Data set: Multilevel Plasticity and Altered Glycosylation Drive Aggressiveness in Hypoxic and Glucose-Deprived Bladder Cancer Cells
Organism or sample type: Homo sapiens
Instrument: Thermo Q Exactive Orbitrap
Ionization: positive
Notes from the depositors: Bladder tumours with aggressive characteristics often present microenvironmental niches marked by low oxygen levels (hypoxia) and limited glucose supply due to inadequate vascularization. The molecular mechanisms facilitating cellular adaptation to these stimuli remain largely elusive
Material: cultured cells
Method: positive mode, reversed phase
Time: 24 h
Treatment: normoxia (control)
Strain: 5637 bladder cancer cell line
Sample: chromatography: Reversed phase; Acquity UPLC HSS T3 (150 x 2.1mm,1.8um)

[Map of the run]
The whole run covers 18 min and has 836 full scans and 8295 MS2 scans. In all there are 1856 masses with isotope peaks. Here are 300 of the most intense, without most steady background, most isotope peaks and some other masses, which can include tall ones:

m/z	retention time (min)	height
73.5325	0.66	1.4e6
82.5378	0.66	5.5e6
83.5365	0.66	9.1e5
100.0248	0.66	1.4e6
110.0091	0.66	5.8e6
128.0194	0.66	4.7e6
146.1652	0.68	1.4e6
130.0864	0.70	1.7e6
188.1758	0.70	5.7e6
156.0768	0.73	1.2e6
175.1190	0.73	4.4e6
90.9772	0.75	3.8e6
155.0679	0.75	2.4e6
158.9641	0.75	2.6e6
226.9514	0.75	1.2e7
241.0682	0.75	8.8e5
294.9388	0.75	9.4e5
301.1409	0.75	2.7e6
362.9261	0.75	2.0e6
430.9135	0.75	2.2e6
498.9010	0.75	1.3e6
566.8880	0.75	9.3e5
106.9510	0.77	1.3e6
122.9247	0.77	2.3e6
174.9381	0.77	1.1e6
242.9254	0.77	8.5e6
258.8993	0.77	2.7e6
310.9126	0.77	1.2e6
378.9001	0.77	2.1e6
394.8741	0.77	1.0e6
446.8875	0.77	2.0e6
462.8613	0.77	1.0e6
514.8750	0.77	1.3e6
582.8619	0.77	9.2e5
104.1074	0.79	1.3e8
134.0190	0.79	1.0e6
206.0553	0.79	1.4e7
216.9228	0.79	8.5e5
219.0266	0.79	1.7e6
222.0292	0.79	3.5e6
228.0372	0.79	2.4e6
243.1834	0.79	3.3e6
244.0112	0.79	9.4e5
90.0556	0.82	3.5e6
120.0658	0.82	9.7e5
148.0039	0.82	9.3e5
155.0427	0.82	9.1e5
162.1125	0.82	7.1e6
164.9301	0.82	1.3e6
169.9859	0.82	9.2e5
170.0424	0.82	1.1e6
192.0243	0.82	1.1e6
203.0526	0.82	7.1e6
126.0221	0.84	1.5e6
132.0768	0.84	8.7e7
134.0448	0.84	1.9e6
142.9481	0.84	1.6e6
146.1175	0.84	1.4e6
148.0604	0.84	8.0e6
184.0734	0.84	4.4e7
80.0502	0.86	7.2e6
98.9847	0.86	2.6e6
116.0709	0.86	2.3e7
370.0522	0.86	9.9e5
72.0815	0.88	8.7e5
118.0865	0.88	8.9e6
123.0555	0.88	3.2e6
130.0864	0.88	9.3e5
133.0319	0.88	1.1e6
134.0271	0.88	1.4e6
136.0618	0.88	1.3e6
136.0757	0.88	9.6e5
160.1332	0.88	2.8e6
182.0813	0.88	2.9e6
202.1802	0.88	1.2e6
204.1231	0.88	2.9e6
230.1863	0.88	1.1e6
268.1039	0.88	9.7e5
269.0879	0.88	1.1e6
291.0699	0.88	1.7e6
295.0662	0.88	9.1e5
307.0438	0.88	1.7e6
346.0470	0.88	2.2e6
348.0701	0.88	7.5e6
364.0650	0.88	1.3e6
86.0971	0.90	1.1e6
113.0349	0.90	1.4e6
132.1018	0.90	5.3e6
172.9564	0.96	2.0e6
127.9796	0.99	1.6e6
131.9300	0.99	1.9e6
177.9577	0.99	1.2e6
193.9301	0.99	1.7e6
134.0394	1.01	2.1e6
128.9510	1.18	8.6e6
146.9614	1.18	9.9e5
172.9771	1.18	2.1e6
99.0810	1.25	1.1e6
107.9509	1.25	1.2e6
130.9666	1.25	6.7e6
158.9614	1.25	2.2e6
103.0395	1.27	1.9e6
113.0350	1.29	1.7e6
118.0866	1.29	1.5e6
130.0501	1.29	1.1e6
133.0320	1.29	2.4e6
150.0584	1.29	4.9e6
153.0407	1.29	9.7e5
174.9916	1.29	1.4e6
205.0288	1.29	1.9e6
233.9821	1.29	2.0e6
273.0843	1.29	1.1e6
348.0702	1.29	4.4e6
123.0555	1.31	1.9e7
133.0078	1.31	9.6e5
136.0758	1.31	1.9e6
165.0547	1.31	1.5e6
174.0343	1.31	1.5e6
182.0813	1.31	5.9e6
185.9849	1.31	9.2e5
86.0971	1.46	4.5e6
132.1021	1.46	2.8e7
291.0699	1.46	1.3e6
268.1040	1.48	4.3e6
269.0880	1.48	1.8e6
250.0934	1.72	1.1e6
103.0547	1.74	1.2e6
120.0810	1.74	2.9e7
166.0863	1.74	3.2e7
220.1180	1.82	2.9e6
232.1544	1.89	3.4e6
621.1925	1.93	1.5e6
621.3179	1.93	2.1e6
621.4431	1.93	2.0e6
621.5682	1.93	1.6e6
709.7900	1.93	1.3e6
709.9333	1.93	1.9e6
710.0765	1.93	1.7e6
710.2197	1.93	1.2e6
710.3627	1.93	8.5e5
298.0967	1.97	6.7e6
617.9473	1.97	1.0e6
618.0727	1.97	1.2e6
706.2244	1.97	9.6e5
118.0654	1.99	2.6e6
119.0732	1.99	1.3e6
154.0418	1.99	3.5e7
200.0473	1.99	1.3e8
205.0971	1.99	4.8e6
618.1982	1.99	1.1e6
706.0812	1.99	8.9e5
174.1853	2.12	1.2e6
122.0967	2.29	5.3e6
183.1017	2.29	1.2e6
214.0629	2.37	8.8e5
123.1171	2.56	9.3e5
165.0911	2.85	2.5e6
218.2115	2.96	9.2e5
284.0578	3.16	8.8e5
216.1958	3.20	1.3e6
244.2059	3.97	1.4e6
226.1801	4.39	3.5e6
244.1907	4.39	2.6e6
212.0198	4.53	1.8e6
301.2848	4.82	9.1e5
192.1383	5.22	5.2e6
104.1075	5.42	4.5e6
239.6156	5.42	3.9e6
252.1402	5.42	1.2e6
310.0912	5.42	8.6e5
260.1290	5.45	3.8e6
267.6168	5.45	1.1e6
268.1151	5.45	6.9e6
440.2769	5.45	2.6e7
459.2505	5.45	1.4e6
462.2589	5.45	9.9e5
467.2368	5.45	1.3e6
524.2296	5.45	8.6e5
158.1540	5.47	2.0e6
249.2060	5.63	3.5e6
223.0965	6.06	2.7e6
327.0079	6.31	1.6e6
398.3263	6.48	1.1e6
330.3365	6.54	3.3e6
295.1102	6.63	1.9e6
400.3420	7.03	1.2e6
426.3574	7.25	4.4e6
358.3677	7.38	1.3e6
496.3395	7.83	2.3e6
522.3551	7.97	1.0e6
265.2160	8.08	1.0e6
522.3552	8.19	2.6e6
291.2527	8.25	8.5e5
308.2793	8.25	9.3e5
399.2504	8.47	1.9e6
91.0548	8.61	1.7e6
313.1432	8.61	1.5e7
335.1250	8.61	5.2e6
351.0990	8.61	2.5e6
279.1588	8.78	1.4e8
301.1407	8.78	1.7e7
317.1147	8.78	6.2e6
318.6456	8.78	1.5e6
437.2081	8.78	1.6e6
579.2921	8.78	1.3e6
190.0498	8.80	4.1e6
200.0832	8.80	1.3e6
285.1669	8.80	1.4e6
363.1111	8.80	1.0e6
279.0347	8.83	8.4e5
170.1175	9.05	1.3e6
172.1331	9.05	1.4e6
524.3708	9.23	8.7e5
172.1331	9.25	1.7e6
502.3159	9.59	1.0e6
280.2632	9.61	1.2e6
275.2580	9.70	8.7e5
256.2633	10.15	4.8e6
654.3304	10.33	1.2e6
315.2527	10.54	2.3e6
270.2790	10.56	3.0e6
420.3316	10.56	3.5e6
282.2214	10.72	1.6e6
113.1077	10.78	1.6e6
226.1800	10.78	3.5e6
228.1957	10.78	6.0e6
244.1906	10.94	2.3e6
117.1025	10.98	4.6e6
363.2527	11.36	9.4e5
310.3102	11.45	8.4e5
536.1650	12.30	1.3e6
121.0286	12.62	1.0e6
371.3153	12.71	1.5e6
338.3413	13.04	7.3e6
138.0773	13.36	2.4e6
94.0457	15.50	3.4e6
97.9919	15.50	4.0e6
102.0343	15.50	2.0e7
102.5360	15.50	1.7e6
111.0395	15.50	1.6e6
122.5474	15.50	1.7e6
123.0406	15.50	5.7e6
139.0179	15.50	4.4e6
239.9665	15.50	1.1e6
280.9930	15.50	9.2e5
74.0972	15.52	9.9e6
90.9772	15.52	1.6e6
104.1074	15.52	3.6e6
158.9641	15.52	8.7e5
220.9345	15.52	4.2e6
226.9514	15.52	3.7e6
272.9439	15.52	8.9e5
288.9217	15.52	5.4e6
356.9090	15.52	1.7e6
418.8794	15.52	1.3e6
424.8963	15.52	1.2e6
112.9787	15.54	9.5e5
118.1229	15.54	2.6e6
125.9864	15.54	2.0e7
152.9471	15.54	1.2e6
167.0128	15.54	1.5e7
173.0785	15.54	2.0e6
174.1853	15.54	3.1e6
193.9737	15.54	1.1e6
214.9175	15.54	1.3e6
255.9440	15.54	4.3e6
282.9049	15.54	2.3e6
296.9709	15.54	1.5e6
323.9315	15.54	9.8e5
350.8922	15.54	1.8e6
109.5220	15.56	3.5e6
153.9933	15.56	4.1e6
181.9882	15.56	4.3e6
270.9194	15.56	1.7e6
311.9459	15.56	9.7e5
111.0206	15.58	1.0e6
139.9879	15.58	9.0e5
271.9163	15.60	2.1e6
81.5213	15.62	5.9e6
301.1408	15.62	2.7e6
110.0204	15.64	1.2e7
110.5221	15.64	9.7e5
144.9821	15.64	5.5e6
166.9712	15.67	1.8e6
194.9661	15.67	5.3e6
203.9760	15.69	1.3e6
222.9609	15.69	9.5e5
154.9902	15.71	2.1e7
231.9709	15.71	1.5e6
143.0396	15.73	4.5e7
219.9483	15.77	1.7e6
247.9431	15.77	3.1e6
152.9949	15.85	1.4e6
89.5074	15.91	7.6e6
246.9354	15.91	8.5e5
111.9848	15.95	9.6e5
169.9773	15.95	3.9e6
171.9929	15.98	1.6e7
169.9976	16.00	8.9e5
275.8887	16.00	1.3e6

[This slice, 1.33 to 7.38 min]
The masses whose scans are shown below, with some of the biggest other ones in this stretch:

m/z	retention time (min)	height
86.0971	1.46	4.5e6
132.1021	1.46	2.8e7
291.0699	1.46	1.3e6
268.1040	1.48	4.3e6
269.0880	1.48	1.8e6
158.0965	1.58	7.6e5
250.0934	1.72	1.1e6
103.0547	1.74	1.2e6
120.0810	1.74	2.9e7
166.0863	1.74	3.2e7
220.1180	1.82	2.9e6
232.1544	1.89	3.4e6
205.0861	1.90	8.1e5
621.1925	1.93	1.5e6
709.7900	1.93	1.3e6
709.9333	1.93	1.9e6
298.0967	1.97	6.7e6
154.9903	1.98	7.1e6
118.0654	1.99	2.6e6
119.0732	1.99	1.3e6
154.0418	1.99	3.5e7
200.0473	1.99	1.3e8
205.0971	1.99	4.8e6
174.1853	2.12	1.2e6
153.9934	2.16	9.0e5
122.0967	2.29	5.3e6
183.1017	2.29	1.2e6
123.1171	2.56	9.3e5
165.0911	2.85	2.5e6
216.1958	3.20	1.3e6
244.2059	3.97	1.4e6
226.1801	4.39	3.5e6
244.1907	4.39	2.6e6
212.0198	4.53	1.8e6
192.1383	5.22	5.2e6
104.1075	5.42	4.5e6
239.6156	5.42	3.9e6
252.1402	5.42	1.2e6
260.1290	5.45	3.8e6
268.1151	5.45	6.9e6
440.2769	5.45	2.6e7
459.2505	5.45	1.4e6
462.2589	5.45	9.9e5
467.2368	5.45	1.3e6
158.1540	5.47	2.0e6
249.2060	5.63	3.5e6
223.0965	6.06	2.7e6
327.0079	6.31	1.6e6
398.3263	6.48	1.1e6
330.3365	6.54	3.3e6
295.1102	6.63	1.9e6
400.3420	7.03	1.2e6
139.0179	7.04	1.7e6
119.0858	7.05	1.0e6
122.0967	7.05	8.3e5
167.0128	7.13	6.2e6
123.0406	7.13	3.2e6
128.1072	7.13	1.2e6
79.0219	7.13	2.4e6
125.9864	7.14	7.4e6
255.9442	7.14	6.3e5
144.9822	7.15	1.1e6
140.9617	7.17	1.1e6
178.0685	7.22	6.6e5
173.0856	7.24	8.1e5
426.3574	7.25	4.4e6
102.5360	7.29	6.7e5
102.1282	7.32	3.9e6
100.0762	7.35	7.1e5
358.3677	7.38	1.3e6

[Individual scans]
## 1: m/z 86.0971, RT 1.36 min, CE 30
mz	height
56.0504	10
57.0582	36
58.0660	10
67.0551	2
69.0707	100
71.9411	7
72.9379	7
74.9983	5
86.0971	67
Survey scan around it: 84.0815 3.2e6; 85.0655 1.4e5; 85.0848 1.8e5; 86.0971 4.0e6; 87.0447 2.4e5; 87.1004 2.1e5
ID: Losses from the precursor: NH3 to 69.0707, C2H4 to 58.0660. By mass alone: 69.0707 C5H9+, 58.0660 C3H8N+, 56.0504 C3H6N+.

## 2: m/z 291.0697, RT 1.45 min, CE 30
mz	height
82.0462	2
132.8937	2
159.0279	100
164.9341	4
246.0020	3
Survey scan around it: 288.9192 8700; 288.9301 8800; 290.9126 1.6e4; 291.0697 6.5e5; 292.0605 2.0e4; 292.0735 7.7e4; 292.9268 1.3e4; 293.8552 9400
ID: Likely Inosine, O=c1nc[nH]c2c1ncn2C1OC(CO)C(O)C1O (C10H12N4O5, [M+Na]+). Estimated probability 0.85. Likely class: Purine nucleosides. Another ion of the same compound would help confirm this.
Peak assignments:
m/z 159.0279 C5H4N4NaO+ (loss of C5H8O4)

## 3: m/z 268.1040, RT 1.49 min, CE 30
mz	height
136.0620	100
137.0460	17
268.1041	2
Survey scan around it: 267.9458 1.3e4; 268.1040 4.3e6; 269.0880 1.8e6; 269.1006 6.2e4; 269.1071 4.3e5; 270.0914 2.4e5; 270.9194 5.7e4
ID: Likely Adenosine, Nc1ncnc2c1ncn2C1OC(CO)C(O)C1O (C10H13N5O4, [M+H]+). Estimated probability 0.78. Likely class: Purine nucleosides.
Peak assignments:
m/z 136.0620 C5H6N5+ protonated adenine
m/z 137.0460 C5H5N4O+ (loss of C5H9NO3)
m/z 268.1041 C10H14N5O4+ (precursor)
Ranked candidates for C10H13N5O4 [M+H]+:
Adenosine, Nc1ncnc2c1ncn2C1OC(CO)C(O)C1O: 78%
none of these: 22%

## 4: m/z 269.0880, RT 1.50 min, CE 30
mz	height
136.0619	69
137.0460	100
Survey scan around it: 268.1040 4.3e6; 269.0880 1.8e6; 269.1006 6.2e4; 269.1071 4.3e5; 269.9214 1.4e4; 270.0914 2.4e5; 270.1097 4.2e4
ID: Elutes with scan 2, and together they fit one molecule, C10H12N4O5, as [M+Na]+ there and [M+H]+ here. [M+H]+ of C10H12N4O5; best candidate, uncertain: Inosine, O=c1nc[nH]c2c1ncn2C1OC(CO)C(O)C1O. Estimated probability 0.68. Likely class: Purine nucleosides.
Peak assignments:
m/z 136.0619 C4H10NO4+ (loss of C6H3N3O)
m/z 137.0460 C5H5N4O+ (loss of C5H8O4)
Ranked candidates for C10H12N4O5 [M+H]+:
Inosine, O=c1nc[nH]c2c1ncn2C1OC(CO)C(O)C1O: 68%
Allopurinol riboside, OCC1OC(n2ncc3c(O)ncnc32)C(O)C1O: 15%
none of these: 17%

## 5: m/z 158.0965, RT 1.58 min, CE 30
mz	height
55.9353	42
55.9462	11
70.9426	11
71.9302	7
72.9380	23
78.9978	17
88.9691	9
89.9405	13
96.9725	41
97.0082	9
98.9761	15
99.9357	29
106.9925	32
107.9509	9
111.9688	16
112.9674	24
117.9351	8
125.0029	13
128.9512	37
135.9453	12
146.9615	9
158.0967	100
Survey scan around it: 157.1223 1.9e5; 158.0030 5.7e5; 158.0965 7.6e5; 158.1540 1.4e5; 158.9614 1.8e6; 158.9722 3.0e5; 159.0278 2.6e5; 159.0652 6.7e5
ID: Likely inorganic or metal-containing ion. A better scan would help confirm this. Estimated probability 0.78. The spectrum may be mixed.

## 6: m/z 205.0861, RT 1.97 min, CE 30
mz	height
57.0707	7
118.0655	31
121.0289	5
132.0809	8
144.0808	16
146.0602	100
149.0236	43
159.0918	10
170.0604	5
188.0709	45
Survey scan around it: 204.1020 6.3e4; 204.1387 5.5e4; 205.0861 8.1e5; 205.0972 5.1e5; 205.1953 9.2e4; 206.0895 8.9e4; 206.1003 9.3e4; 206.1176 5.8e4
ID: Composition C12H13O3+; not identified further. A better scan would help confirm this. Some main peaks are unassigned, so the spectrum may be mixed.

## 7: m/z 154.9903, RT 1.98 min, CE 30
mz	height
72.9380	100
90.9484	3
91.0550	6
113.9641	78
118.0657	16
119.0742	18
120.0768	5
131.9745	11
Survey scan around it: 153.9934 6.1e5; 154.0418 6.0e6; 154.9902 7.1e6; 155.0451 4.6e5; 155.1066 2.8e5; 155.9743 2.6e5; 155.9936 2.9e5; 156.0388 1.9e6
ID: Likely inorganic or metal-containing ion. Estimated probability 0.80.

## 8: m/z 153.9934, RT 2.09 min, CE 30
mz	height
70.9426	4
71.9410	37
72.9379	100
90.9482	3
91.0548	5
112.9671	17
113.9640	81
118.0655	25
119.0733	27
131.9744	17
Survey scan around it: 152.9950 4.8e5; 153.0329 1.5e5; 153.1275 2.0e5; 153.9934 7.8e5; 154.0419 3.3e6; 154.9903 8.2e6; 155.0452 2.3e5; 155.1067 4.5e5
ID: Likely inorganic or metal-containing ion. Estimated probability 0.80. The spectrum may be mixed.

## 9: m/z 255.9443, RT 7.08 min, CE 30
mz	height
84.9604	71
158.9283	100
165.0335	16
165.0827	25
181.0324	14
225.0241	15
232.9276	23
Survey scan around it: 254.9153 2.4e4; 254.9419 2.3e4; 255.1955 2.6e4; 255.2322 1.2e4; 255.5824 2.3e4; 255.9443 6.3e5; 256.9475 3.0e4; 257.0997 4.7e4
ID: Likely inorganic or metal-containing ion. Estimated probability 0.80.

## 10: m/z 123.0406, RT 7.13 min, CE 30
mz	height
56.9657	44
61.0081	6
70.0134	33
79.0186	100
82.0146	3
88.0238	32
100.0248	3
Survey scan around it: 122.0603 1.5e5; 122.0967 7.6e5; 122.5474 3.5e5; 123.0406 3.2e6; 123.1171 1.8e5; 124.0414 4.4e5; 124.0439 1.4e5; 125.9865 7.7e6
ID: Reads as magnesium adduct ion (MgC4H7N2O+). Estimated probability 0.75.

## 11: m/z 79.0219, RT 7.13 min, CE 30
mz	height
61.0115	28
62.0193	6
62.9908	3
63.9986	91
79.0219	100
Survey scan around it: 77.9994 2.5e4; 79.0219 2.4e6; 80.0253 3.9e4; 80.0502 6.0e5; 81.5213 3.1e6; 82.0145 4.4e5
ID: Best ion formula, uncertain: C2H7OS+. Estimated probability 0.90.
Peak assignments:
m/z 61.0115 C2H5S+ (loss of H2O)
m/z 79.0219 C2H7OS+ (precursor)
Ranked candidates for C2H6OS [M+H]+:
Dimethyl sulfoxide, C[S+](C)[O-]: 41%
2-Mercaptoethanol, OCCS: 4%
none of these: 55%

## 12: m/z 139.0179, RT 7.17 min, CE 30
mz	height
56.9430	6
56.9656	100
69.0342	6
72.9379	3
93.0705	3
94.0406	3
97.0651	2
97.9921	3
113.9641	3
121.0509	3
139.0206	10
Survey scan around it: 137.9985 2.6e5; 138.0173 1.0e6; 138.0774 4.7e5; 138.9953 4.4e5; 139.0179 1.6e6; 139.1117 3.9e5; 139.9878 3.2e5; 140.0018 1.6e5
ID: Reads as calcium adduct ion (CaC4H7N2O+). Estimated probability 0.92.

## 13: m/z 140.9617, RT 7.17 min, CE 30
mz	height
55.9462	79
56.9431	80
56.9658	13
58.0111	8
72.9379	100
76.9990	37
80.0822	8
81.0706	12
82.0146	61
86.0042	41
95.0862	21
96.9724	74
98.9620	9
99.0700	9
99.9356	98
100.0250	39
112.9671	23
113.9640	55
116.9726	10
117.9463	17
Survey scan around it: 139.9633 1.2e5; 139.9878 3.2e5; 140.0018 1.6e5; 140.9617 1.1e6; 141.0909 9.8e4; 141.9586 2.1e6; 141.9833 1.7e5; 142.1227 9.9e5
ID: Likely inorganic or metal-containing ion. Estimated probability 0.80.

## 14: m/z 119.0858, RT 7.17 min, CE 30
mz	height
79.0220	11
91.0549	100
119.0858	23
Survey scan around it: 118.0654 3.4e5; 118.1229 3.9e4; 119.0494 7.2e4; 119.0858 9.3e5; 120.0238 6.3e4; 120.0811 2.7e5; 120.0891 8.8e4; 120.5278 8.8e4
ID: Composition C9H11+; not identified further. A better scan would help confirm this. Estimated probability 0.96.
Peak assignments:
m/z 91.0549 C7H7+ (loss of C2H4)
m/z 119.0858 C9H11+ (precursor)
Ranked candidates for C9H10 [M+H]+:
Propenylbenzene, CC=Cc1ccccc1: 26%
Allylbenzene, C=CCc1ccccc1: 4%
none of these: 70%

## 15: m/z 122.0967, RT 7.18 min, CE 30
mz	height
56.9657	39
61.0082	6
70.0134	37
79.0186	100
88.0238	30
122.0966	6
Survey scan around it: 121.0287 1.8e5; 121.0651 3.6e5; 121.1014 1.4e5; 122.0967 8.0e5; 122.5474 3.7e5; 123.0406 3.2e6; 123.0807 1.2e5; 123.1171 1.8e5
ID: Best ion formula, uncertain: C8H12N+. This spectrum alone may not be enough to confirm it. Some main peaks are unassigned, so the spectrum may be mixed.

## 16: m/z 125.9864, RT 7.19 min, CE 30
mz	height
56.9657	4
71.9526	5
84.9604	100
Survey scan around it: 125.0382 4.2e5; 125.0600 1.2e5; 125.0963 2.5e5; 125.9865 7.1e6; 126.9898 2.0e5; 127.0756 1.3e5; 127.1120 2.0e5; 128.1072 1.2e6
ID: Likely inorganic or metal-containing ion. Estimated probability 0.65.

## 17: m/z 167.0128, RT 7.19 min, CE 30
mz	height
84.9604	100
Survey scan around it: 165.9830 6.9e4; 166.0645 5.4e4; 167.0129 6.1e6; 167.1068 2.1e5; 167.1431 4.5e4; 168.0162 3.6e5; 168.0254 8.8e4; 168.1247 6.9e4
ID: Likely inorganic or metal-containing ion. Estimated probability 0.80.

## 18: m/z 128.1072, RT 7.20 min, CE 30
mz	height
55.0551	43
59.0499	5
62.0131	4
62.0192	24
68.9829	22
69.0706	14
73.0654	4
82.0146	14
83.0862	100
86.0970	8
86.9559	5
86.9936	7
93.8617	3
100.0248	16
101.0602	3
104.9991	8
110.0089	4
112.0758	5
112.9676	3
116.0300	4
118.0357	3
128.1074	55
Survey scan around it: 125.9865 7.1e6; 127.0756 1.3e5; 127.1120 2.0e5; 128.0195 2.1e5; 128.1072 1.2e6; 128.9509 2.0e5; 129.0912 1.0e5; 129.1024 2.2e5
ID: Best ion formula, uncertain: C7H14NO+. Estimated probability 0.86.
Peak assignments:
m/z 55.0551 C4H7+ (loss of C3H7NO)
m/z 59.0499 C3H7O+ (loss of C4H7N)
m/z 69.0706 C5H9+ (loss of C2H5NO)
m/z 83.0862 C6H11+ (loss of CH3NO)
m/z 86.0970 C5H12N+ (loss of C2H2O)
m/z 112.0758 C6H10NO+ (loss of CH4)
m/z 128.1074 C7H14NO+ (precursor)

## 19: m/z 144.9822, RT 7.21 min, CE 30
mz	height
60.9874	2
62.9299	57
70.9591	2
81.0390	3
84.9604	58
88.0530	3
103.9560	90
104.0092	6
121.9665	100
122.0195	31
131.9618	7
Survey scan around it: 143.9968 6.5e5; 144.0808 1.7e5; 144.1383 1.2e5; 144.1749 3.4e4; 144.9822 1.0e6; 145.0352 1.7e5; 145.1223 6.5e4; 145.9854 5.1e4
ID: Likely inorganic or metal-containing ion. Estimated probability 0.80.

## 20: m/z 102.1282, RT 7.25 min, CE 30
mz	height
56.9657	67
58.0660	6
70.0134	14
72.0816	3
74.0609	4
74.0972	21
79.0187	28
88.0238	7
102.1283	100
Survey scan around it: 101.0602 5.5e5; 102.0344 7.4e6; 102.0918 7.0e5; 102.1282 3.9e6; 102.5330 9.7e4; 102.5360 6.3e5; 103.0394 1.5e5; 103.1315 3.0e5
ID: Best ion formula, uncertain: C6H16N+. This spectrum alone may not be enough to confirm it. The spectrum may be mixed.

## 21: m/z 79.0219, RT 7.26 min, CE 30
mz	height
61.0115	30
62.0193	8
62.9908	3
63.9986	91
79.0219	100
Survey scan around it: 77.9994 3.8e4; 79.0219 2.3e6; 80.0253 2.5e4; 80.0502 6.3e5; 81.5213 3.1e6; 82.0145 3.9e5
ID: Best ion formula, uncertain: C2H7OS+. Estimated probability 0.90.
Peak assignments:
m/z 61.0115 C2H5S+ (loss of H2O)
m/z 79.0219 C2H7OS+ (precursor)
Ranked candidates for C2H6OS [M+H]+:
Dimethyl sulfoxide, C[S+](C)[O-]: 41%
2-Mercaptoethanol, OCCS: 4%
none of these: 55%

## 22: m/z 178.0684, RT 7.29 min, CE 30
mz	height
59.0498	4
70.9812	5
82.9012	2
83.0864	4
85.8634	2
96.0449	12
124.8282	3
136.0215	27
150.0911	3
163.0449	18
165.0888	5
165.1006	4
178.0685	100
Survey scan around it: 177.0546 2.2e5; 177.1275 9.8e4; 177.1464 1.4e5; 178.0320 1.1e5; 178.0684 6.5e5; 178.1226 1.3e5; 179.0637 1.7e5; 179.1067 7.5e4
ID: Likely formula C10H11NS ([M+H]+, ion C10H12NS+). A better scan would help confirm this. Estimated probability 0.90.
Peak assignments:
m/z 136.0215 C7H6NS+ (loss of C3H6)
m/z 163.0449 C9H9NS+•
m/z 178.0685 C10H12NS+ (precursor)
Ranked candidates for C10H11NS [M+H]+:
2-propan-2-yl-1,3-benzothiazole, CC(C)c1nc2ccccc2s1: 6%
2-propan-2-ylthieno[2,3-b]pyridine, CC(C)c1cc2cccnc2s1: 4%
none of these: 90%

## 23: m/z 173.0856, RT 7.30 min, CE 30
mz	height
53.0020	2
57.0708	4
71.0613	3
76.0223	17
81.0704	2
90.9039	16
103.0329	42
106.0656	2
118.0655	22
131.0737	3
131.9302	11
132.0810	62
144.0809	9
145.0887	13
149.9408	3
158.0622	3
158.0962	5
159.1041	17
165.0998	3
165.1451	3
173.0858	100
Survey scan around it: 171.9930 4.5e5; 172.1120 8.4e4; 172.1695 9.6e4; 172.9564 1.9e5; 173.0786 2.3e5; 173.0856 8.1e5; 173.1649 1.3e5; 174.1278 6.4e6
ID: Best ion formula, uncertain: C6H13N4S+.

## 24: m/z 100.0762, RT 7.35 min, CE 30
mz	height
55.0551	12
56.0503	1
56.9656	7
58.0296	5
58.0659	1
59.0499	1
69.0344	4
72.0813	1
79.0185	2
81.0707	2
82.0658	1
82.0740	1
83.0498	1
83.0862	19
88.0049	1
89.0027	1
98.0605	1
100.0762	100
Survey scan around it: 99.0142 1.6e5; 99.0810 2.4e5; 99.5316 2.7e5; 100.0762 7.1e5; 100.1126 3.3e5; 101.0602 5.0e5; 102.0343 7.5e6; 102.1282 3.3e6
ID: Best ion formula, uncertain: C5H10NO+. The spectrum may be mixed.

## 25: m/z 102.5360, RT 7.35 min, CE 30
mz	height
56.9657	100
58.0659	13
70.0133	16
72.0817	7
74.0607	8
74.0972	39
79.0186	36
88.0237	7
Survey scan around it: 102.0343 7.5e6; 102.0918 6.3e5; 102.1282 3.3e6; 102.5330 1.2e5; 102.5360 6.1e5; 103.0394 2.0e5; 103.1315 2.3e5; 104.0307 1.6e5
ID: No annotation. The spectrum may be mixed.

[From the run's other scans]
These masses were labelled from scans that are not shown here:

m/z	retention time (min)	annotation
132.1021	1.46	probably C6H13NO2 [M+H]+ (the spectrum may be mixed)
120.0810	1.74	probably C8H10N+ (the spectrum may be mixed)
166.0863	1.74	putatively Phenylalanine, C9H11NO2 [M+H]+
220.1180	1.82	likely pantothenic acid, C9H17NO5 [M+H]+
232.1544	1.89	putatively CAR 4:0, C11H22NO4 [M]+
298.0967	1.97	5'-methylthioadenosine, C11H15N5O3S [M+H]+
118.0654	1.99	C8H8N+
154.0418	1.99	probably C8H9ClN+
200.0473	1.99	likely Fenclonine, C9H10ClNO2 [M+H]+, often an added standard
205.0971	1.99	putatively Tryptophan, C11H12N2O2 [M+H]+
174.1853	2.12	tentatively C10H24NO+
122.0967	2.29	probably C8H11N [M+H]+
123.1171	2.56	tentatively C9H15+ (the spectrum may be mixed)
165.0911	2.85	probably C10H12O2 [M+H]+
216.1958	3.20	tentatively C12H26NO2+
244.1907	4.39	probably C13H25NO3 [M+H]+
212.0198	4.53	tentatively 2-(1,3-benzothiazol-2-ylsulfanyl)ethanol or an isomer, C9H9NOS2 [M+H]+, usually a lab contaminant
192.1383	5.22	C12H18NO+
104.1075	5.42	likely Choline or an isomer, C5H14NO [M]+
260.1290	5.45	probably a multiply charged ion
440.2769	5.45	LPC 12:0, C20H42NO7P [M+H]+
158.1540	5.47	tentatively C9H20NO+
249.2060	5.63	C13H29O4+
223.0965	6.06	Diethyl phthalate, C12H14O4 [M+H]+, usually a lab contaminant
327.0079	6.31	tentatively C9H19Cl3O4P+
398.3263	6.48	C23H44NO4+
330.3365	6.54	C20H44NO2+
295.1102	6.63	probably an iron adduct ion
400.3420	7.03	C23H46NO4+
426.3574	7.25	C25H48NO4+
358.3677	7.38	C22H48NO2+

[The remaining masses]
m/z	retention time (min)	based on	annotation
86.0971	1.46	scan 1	no label
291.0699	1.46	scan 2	likely Inosine, C10H12N4O5 [M+Na]+
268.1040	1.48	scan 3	likely Adenosine, C10H13N5O4 [M+H]+
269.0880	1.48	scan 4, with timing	probably [M+H]+ of the molecule that gives 291.0699 (likely Inosine)
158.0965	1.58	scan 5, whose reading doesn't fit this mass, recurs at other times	no label (perhaps background, or a peak's tail)
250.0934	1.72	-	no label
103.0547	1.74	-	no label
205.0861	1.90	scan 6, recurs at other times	probably C12H13O3+ (the spectrum may be mixed) (perhaps background, or a peak's tail)
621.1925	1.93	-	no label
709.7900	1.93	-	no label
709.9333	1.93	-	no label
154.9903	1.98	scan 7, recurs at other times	probably an inorganic or metal-containing ion (perhaps background, or a peak's tail)
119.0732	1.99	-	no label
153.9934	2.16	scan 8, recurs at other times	probably an inorganic or metal-containing ion (perhaps background, or a peak's tail)
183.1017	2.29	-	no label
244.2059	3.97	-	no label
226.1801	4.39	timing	probably [M+H-H2O]+ of the molecule that gives 244.1907 (C13H25NO3)
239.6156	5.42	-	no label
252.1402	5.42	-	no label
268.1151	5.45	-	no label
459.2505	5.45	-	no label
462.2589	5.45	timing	probably [M+Na]+ of the molecule that gives 440.2769 (LPC 12:0)
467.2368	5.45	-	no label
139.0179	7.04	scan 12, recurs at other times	probably a calcium adduct ion (perhaps background, or a peak's tail)
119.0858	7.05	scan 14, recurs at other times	probably C9H11+ (perhaps background, or a peak's tail)
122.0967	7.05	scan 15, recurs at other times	tentatively C8H12N+ (the spectrum may be mixed) (perhaps background, or a peak's tail)
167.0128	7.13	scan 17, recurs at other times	probably an inorganic or metal-containing ion (perhaps background, or a peak's tail)
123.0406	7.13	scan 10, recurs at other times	probably a magnesium adduct ion (perhaps background, or a peak's tail)
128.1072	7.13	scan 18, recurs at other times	tentatively C7H14NO+ (perhaps background, or a peak's tail)
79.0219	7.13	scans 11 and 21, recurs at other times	tentatively C2H7OS+ (perhaps background, or a peak's tail)
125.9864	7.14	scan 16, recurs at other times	probably an inorganic or metal-containing ion (perhaps background, or a peak's tail)
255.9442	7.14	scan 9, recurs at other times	probably an inorganic or metal-containing ion (perhaps background, or a peak's tail)
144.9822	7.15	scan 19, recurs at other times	probably an inorganic or metal-containing ion (perhaps background, or a peak's tail)
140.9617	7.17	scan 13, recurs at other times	probably an inorganic or metal-containing ion (perhaps background, or a peak's tail)
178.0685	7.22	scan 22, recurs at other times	probably C10H11NS [M+H]+ (perhaps background, or a peak's tail)
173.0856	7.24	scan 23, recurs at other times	tentatively C6H13N4S+ (perhaps background, or a peak's tail)
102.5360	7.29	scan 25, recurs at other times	no label (perhaps background, or a peak's tail)
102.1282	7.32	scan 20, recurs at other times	tentatively C6H16N+ (the spectrum may be mixed) (perhaps background, or a peak's tail)
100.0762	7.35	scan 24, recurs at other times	tentatively C5H10NO+ (the spectrum may be mixed) (perhaps background, or a peak's tail)

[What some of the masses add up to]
- At 1.46 min, 2 masses probably come from one molecule, likely Inosine (C10H12N4O5): 291.0699 [M+Na]+ and 269.0880 [M+H]+.
- At 4.39 min, 2 masses probably come from one molecule, C13H25NO3: 244.1907 [M+H]+ and 226.1801 [M+H-H2O]+.
- At 5.45 min, 2 masses probably come from one molecule, LPC 12:0 (C20H42NO7P): 440.2769 [M+H]+ and 462.2589 [M+Na]+.